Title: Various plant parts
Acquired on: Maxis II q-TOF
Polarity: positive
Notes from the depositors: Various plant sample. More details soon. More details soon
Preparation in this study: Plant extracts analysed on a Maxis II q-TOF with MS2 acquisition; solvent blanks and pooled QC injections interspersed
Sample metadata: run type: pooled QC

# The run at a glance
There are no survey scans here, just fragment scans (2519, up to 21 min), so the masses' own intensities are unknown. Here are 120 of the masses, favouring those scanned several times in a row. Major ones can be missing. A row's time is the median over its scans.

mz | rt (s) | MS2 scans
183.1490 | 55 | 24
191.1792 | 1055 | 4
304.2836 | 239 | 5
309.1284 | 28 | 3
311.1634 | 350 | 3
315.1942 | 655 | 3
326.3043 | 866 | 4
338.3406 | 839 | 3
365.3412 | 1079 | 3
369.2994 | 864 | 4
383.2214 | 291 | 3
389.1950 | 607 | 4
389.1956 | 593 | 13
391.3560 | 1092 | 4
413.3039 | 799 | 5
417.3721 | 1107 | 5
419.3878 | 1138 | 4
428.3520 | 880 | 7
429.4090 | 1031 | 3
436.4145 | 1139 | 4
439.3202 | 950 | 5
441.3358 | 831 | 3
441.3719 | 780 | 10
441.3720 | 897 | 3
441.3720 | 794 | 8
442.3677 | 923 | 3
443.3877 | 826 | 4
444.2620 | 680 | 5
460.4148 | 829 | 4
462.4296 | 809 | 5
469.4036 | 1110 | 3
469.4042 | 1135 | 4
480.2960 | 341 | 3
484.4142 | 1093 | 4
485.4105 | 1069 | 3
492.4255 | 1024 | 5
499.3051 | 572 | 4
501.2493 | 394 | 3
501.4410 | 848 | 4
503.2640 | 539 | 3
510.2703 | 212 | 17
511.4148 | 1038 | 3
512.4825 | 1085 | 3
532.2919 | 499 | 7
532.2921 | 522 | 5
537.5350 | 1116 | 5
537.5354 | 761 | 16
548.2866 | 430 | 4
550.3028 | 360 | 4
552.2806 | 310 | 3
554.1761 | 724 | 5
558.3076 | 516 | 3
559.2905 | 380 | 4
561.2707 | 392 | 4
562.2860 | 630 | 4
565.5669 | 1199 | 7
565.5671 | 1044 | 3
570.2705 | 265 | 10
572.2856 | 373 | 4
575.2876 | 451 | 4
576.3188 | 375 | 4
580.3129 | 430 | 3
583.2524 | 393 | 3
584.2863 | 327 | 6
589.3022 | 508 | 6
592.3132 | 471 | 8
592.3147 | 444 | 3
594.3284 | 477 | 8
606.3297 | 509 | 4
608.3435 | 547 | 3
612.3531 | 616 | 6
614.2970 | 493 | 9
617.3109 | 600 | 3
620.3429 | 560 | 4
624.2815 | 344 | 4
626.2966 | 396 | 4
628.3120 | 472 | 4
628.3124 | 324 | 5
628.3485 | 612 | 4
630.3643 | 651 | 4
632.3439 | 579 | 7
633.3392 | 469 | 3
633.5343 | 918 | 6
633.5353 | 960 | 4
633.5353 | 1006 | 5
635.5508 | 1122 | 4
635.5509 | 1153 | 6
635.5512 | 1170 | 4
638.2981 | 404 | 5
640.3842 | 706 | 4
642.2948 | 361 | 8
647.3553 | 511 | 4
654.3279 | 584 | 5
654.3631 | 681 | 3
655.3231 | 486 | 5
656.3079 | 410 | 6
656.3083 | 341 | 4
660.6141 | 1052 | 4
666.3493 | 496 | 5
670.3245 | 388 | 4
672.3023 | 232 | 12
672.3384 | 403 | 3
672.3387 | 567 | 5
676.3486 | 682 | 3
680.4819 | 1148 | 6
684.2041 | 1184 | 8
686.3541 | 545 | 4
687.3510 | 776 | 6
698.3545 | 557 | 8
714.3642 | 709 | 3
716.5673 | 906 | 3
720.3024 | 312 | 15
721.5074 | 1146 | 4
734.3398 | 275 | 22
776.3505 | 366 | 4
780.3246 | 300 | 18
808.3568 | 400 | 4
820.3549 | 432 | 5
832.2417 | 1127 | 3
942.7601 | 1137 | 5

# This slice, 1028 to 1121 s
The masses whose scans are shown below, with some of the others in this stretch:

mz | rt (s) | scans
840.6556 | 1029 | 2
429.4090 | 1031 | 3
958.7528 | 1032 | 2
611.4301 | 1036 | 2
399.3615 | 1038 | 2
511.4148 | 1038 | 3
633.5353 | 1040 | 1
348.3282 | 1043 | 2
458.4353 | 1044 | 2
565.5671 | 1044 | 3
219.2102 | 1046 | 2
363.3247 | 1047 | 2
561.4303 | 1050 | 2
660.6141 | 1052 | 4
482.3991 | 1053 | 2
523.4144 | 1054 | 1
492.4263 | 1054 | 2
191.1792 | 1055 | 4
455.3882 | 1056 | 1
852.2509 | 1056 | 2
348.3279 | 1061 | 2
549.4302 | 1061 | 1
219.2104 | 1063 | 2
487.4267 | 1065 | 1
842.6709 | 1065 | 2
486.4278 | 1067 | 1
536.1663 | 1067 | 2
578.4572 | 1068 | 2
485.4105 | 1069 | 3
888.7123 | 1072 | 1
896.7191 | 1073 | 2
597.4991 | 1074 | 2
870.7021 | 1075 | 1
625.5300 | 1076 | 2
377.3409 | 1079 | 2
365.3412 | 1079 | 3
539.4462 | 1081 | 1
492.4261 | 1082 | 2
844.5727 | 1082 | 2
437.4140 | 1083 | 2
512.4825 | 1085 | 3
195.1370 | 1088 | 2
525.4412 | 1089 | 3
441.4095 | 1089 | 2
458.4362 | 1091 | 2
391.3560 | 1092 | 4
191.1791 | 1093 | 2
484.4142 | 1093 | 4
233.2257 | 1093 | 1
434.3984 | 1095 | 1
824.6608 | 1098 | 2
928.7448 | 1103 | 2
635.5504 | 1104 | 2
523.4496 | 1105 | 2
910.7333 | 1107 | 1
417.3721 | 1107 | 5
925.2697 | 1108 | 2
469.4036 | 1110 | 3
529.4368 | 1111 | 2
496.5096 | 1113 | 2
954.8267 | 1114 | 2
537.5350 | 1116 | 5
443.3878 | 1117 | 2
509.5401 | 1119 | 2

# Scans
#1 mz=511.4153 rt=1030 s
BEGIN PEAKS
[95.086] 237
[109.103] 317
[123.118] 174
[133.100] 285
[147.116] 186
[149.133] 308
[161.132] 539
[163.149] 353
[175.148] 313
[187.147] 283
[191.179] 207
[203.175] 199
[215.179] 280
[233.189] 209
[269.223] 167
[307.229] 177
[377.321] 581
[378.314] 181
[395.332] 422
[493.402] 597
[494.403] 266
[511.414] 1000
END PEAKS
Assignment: Tentative composition C34H55O3+.
Fragment ions: 95.086 C7H11+; 109.103 C8H13+; 123.118 C9H15+; 133.100 C10H13+; 147.116 C11H15+; 149.133 C11H17+; 161.132 C12H17+; 163.149 C12H19+; 175.148 C13H19+; 187.147 C14H19+; 191.179 C14H23+; 215.179 C16H23+; 233.189 C16H25O+; 269.223 C20H29+; 307.229 C19H31O3+; 377.321 C28H41+; 395.332 C28H43O+; 493.402 C34H53O2+ (H2O lost); 511.414 precursor

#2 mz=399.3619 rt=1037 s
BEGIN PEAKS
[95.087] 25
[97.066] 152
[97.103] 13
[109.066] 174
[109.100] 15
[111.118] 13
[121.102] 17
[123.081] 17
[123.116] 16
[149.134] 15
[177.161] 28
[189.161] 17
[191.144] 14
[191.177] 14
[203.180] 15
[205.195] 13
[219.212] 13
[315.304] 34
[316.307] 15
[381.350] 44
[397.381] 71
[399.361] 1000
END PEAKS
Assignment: Tentatively campest-4-en-3-one, CC(C)C(C)CCC(C)C1CCC2C3CCC4=CC(=O)CCC4(C)C3CCC12C (C28H46O, [M+H]+). Likely class: Steroids and steroid derivatives.
Ranked candidates for C28H46O [M+H]+: campest-4-en-3-one, CC(C)C(C)CCC(C)C1CCC2C3CCC4=CC(=O)CCC4(C)C3CCC12C (55%); CCC(C)CCCC(C)C1CCC2C3CCC4=CC(=O)CCC4(C)C3CCC12C (3%); not listed (42%)
Fragment ions: 95.087 C7H11+; 97.066 C6H9O+; 97.103 C7H13+; 109.066 C7H9O+; 109.100 C8H13+; 111.118 C8H15+; 121.102 C9H13+; 123.081 C8H11O+; 123.116 C9H15+; 149.134 C11H17+; 177.161 C13H21+; 189.161 C14H21+; 191.144 C13H19O+; 191.177 C14H23+; 203.180 C15H23+; 205.195 C15H25+; 219.212 C16H27+; 315.304 C23H39+ (C5H8O lost); 381.350 C28H45+ (H2O lost); 399.361 precursor

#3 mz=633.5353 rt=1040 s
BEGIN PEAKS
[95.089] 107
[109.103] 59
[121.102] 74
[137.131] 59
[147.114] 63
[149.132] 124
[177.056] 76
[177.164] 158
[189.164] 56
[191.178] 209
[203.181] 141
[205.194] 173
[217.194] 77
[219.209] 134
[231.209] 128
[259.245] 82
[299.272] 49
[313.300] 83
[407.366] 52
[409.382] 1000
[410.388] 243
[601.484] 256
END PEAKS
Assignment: Fragments with one fitting formula: 121.102 C9H13+. Candidate ion formulas, none certain: C42H69N2O2+ 0.14. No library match.

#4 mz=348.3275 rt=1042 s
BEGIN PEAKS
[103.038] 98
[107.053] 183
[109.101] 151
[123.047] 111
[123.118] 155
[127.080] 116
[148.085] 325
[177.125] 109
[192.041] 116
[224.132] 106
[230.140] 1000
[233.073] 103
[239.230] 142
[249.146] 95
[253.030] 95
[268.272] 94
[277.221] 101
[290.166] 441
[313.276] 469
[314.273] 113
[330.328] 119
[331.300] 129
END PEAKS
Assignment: Precursor loses NH3 to 331.300. Fragments with one fitting formula: 123.118 C9H15+, 103.038 C4H7O3+. Formula: undetermined. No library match.

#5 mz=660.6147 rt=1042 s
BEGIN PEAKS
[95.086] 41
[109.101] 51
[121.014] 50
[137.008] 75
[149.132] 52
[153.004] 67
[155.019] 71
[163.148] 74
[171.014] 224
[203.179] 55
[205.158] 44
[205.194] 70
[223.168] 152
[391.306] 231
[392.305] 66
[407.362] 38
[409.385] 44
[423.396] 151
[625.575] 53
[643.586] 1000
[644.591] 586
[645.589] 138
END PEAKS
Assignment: Precursor loses NH3 to 643.586. Candidate ion formulas, none certain: C39H82NO6+ 0.89. If C39H82NO6+: peaks explained: 643.586 C39H79O6+, 625.575 C39H77O5+, 391.306 C21H43O6+, 223.168 C14H23O2+, 205.194 C15H25+, 205.158 C14H21O+, 203.179 C15H23+, 163.148 C12H19+, 149.132 C11H17+, 137.008 C3H5O6+, 121.014 C3H5O5+, 109.101 C8H13+, 95.086 C7H11+. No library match.

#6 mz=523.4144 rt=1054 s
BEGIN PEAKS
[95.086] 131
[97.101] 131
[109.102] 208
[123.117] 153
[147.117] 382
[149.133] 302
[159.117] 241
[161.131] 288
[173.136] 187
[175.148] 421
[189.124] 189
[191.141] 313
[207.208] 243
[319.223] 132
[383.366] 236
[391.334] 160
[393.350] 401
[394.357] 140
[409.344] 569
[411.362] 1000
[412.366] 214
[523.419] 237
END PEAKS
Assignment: Candidate ion formulas, none certain: C35H55O3+ 0.58. If C35H55O3+: assigned product ions: 411.362 C29H47O+, 409.344 C29H45O+, 393.350 C29H45+, 391.334 C29H43+, 383.366 C28H47+, 319.223 C20H31O3+, 207.208 C15H27+, 191.141 C13H19O+, 175.148 C13H19+, 161.131 C12H17+, 159.117 C12H15+, 149.133 C11H17+, 147.117 C11H15+, 123.117 C9H15+, 109.102 C8H13+, 97.101 C7H13+, 95.086 C7H11+. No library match.

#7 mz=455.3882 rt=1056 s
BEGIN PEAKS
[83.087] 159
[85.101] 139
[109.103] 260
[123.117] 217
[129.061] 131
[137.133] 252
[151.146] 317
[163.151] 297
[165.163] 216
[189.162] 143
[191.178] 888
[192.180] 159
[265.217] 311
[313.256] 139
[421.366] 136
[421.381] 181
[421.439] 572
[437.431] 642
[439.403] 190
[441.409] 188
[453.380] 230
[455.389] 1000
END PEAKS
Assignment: Tentative composition C31H51O2+. Much of the strong signal is not assigned to this ion.

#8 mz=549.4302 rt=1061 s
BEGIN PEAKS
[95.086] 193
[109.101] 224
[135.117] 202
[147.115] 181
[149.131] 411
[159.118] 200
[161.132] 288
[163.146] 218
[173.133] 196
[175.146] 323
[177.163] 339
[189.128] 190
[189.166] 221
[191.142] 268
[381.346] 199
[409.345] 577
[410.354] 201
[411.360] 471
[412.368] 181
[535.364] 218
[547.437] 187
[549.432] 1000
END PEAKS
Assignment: Fragments with one fitting formula: 135.117 C10H15+, 95.086 C7H11+. Formula: undetermined. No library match.

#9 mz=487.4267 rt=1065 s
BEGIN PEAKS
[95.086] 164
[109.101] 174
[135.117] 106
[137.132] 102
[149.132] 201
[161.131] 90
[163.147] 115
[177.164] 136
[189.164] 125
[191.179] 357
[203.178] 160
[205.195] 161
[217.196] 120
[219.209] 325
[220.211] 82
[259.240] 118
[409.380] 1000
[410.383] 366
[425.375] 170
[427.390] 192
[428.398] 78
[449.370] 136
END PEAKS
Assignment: Precursor loses C6H6 to 409.380. Candidate ion formulas, none certain: C31H55N2O2+ 0.55. The first would be C31H54N2O2 as [M+H]+. If C31H55N2O2+: fragment formulas: 427.390 C30H51O+, 425.375 C30H49O+, 217.196 C16H25+, 205.195 C15H25+, 203.178 C15H23+, 191.179 C14H23+, 189.164 C14H21+, 177.164 C13H21+, 163.147 C12H19+, 161.131 C12H17+, 149.132 C11H17+, 137.132 C10H17+, 135.117 C10H15+, 109.101 C8H13+, 95.086 C7H11+. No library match.

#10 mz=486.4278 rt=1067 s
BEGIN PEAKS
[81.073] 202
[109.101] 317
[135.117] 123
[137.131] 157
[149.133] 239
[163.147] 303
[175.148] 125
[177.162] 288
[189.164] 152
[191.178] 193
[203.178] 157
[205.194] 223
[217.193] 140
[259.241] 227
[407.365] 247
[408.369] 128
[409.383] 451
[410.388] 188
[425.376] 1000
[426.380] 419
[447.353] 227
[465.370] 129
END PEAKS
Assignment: Tentative composition C32H56NO2+.
Fragment ions: 109.101 C8H13+; 135.117 C10H15+; 137.131 C10H17+; 149.133 C11H17+; 163.147 C12H19+; 175.148 C13H19+; 177.162 C13H21+; 189.164 C14H21+; 191.178 C14H23+; 203.178 C15H23+; 205.194 C15H25+; 217.193 C16H25+; 259.241 C19H31+; 407.365 C30H47+; 409.383 C30H49+ (C2H7NO2 lost); 425.376 C30H49O+ (C2H7NO lost)

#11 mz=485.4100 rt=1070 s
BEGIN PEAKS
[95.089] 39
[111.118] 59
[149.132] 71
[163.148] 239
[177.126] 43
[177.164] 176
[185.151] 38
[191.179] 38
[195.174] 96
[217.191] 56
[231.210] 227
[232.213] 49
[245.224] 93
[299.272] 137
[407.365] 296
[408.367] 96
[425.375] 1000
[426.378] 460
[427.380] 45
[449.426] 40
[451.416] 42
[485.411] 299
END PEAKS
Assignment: Precursor loses C6H6 to 407.365. Fragments with one fitting formula: 111.118 C8H15+. Formula: undetermined. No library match.

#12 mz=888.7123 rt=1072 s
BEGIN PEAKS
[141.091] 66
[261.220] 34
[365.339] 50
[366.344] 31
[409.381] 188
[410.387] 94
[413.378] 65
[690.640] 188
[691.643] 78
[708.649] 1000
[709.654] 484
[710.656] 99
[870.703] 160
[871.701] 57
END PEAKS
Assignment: Likely the lipid HexCer 44:1;O5 (C50H97NO11, [M+H]+).
Fragment ions: 141.091 C8H13O2+; 365.339 C24H45O2+; 409.381 C30H49+; 413.378 C29H49O+; 690.640 C44H84NO4+; 708.649 C44H86NO5+; 870.703 C50H96NO10+ (H2O lost)

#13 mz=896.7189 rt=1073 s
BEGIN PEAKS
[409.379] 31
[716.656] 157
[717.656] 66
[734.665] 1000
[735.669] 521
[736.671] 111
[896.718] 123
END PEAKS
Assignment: Precursor loses C6H10O5 to 734.665, C6H12O6 to 716.656. Formula: undetermined. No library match.

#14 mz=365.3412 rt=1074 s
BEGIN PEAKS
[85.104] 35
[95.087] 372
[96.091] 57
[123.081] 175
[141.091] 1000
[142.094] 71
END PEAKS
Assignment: Tentative composition C24H45O2+. Another ion of the same compound would help confirm this.
Fragment ions: 123.081 C8H11O+; 141.091 C8H13O2+

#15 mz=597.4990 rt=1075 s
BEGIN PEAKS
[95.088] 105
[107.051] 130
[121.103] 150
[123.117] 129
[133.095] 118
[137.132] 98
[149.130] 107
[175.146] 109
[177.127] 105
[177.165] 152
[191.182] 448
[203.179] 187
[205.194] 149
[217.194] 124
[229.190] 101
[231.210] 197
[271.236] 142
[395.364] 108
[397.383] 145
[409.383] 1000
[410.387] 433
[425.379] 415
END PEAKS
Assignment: Fragments with one fitting formula: 133.095 C5H13N2O2+, 123.117 C9H15+, 121.103 C9H13+. Formula: undetermined. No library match.

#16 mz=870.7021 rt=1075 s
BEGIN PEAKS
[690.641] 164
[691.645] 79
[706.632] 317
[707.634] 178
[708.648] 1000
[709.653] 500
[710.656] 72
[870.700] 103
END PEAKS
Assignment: Comes out with scan 12, and together they fit one molecule, C50H97NO11, as [M+H]+ there and [M+H-H2O]+ here. So this ion is probably C50H96NO10+.
Fragment ions: 690.641 C44H84NO4+; 706.632 C44H84NO5+; 707.634 C48H83O3+; 708.648 C44H86NO5+; 870.700 precursor

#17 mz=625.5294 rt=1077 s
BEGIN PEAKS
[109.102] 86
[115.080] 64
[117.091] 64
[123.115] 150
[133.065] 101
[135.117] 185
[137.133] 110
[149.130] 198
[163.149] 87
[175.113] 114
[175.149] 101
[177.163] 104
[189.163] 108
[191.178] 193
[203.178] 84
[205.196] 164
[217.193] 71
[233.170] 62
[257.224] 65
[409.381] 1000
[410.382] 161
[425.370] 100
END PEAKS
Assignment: Fragments with one fitting formula: 163.149 C12H19+, 137.133 C10H17+, 109.102 C8H13+. Candidate ion formulas, none certain: C40H69N2O3+ 0.21. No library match.

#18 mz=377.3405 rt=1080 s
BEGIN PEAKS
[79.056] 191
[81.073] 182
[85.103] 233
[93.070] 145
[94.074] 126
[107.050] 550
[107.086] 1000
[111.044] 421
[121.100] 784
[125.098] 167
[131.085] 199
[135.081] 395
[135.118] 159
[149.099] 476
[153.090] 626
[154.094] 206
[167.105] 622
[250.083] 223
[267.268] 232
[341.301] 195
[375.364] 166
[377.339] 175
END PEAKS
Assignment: Candidate ion formulas, none certain: C25H45O2+ 0.80. If C25H45O2+: assigned product ions: 267.268 C18H35O+, 167.105 C10H15O2+, 153.090 C9H13O2+, 135.118 C10H15+, 135.081 C9H11O+, 131.085 C10H11+, 125.098 C8H13O+, 121.100 C9H13+, 111.044 C6H7O2+, 107.086 C8H11+, 107.050 C7H7O+, 93.070 C7H9+, 85.103 C6H13+, 79.056 C6H7+. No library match.

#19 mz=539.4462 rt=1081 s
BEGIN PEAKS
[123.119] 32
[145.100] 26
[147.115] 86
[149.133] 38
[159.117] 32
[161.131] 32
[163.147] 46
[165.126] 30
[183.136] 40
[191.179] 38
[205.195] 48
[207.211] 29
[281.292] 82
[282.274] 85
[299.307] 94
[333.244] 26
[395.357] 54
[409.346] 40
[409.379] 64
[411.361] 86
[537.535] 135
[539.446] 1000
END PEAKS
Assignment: Fragments with one fitting formula: 149.133 C11H17+. Formula: undetermined. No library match.

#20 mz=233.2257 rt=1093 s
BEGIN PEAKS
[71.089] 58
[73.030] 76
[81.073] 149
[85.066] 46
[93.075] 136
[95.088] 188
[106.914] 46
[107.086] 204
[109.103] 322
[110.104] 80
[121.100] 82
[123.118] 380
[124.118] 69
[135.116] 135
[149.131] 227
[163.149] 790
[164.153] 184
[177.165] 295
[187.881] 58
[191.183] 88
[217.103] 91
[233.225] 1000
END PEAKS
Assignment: Tentative composition C17H29+. This spectrum alone may not be enough to confirm it.
Fragment ions: 107.086 C8H11+; 121.100 C9H13+; 123.118 C9H15+; 135.116 C10H15+ (C7H14 lost); 149.131 C11H17+ (C6H12 lost); 163.149 C12H19+ (C5H10 lost); 177.165 C13H21+ (C4H8 lost); 233.225 precursor

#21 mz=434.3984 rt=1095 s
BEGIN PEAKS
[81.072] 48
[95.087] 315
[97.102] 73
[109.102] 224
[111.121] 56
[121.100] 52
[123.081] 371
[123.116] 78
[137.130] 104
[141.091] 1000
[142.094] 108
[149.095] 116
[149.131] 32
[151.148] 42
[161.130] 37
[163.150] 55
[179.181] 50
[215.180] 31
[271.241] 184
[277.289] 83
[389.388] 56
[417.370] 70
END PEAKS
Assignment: Ion C28H52NO2+, likely [M+NH4]+ of C28H48O2; structure open.
Fragment ions: 95.087 C7H11+; 97.102 C7H13+; 109.102 C8H13+; 121.100 C9H13+; 123.081 C8H11O+; 123.116 C9H15+; 141.091 C8H13O2+; 149.095 C10H13O+; 151.148 C11H19+; 179.181 C13H23+; 277.289 C20H37+; 417.370 C28H49O2+ (NH3 lost)

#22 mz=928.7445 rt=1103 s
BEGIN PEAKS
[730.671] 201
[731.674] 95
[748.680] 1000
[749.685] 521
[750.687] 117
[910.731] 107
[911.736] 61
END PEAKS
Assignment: Precursor loses H2O to 910.731, C6H12O6 to 748.680. Formula: undetermined. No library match.

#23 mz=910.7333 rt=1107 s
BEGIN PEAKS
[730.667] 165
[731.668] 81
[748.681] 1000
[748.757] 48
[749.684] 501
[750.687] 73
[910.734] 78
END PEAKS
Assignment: Precursor loses C6H10O5 to 748.681, C6H12O6 to 730.667. Formula: undetermined. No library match.

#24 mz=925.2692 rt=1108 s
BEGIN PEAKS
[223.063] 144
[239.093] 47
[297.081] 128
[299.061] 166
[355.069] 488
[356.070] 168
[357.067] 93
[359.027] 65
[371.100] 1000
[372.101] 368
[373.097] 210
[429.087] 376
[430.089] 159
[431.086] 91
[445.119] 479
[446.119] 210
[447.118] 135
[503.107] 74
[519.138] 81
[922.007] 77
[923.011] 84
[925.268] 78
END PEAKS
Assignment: Likely siloxane background ion.

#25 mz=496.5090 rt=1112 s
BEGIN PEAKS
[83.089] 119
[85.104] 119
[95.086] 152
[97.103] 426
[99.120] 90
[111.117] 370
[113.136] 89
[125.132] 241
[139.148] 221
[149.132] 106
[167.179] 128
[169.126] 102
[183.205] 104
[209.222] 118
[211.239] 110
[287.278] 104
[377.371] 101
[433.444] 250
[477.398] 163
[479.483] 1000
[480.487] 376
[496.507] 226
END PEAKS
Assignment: Tentative composition C32H66NO2+.
Fragment ions: 95.086 C7H11+; 111.117 C8H15+; 125.132 C9H17+; 139.148 C10H19+; 149.132 C11H17+; 167.179 C12H23+; 433.444 C30H57O+; 479.483 C32H63O2+ (NH3 lost); 496.507 precursor

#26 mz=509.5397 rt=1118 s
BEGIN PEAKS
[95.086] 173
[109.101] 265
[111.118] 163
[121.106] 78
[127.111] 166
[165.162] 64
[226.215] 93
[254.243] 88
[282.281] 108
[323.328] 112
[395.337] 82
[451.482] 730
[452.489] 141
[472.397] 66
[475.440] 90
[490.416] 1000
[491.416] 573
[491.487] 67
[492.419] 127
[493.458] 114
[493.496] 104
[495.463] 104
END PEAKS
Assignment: Fragments with one fitting formula: 111.118 C8H15+. Formula: undetermined. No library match.

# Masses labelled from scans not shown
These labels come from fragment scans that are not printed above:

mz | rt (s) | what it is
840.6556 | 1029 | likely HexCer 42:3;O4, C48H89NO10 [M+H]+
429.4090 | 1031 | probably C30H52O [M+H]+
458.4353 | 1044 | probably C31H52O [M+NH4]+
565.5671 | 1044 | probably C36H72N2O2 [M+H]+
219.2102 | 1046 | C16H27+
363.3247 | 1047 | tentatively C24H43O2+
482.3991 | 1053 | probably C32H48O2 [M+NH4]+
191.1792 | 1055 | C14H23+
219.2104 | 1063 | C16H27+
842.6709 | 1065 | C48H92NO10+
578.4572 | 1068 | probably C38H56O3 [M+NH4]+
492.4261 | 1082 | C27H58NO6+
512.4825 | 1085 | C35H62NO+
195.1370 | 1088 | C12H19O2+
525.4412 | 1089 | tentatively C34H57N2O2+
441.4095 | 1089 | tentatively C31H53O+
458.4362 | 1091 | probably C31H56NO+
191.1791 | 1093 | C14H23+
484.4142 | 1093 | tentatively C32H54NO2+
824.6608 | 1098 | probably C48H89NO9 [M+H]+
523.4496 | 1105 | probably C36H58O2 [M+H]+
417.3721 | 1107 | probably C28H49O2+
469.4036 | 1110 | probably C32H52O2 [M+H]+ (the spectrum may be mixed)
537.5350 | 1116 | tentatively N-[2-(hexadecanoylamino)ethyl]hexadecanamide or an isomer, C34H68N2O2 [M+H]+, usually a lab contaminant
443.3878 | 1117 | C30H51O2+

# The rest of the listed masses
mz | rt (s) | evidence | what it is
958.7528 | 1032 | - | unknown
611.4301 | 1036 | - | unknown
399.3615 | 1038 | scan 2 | tentatively campest-4-en-3-one, C28H46O [M+H]+
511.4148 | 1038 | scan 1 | tentatively C34H55O3+
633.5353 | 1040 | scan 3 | unknown
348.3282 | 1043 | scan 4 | unknown
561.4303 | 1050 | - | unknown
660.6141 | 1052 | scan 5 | unknown
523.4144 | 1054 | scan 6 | unknown
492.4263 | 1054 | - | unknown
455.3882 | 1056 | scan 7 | tentatively C31H51O2+ (the spectrum may be mixed)
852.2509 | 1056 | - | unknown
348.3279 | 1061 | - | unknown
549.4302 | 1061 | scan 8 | unknown
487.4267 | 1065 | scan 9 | unknown
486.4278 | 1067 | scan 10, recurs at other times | tentatively C32H56NO2+ (perhaps background, or a peak's tail)
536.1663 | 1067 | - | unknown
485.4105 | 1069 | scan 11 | unknown
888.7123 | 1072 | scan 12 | likely HexCer 44:1;O5, C50H97NO11 [M+H]+
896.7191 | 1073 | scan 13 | unknown
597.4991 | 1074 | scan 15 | unknown
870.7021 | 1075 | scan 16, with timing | probably [M+H-H2O]+ of the molecule that gives 888.7123 (likely HexCer 44:1;O5)
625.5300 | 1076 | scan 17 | unknown
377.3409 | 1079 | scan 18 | unknown
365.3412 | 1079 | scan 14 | tentatively C24H45O2+
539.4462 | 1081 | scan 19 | unknown
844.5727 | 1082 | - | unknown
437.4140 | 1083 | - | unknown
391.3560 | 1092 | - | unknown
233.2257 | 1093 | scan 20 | tentatively C17H29+
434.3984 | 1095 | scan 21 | probably C28H48O2 [M+NH4]+
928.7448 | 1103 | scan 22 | unknown
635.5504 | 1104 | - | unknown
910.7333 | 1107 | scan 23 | unknown
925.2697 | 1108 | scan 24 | probably a siloxane background ion
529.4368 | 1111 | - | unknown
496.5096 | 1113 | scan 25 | tentatively C32H66NO2+
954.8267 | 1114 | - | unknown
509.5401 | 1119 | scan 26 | unknown

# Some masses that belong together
- At 1072 s, 2 masses probably come from one molecule, likely HexCer 44:1;O5 (C50H97NO11): 888.7123 [M+H]+ and 870.7021 [M+H-H2O]+.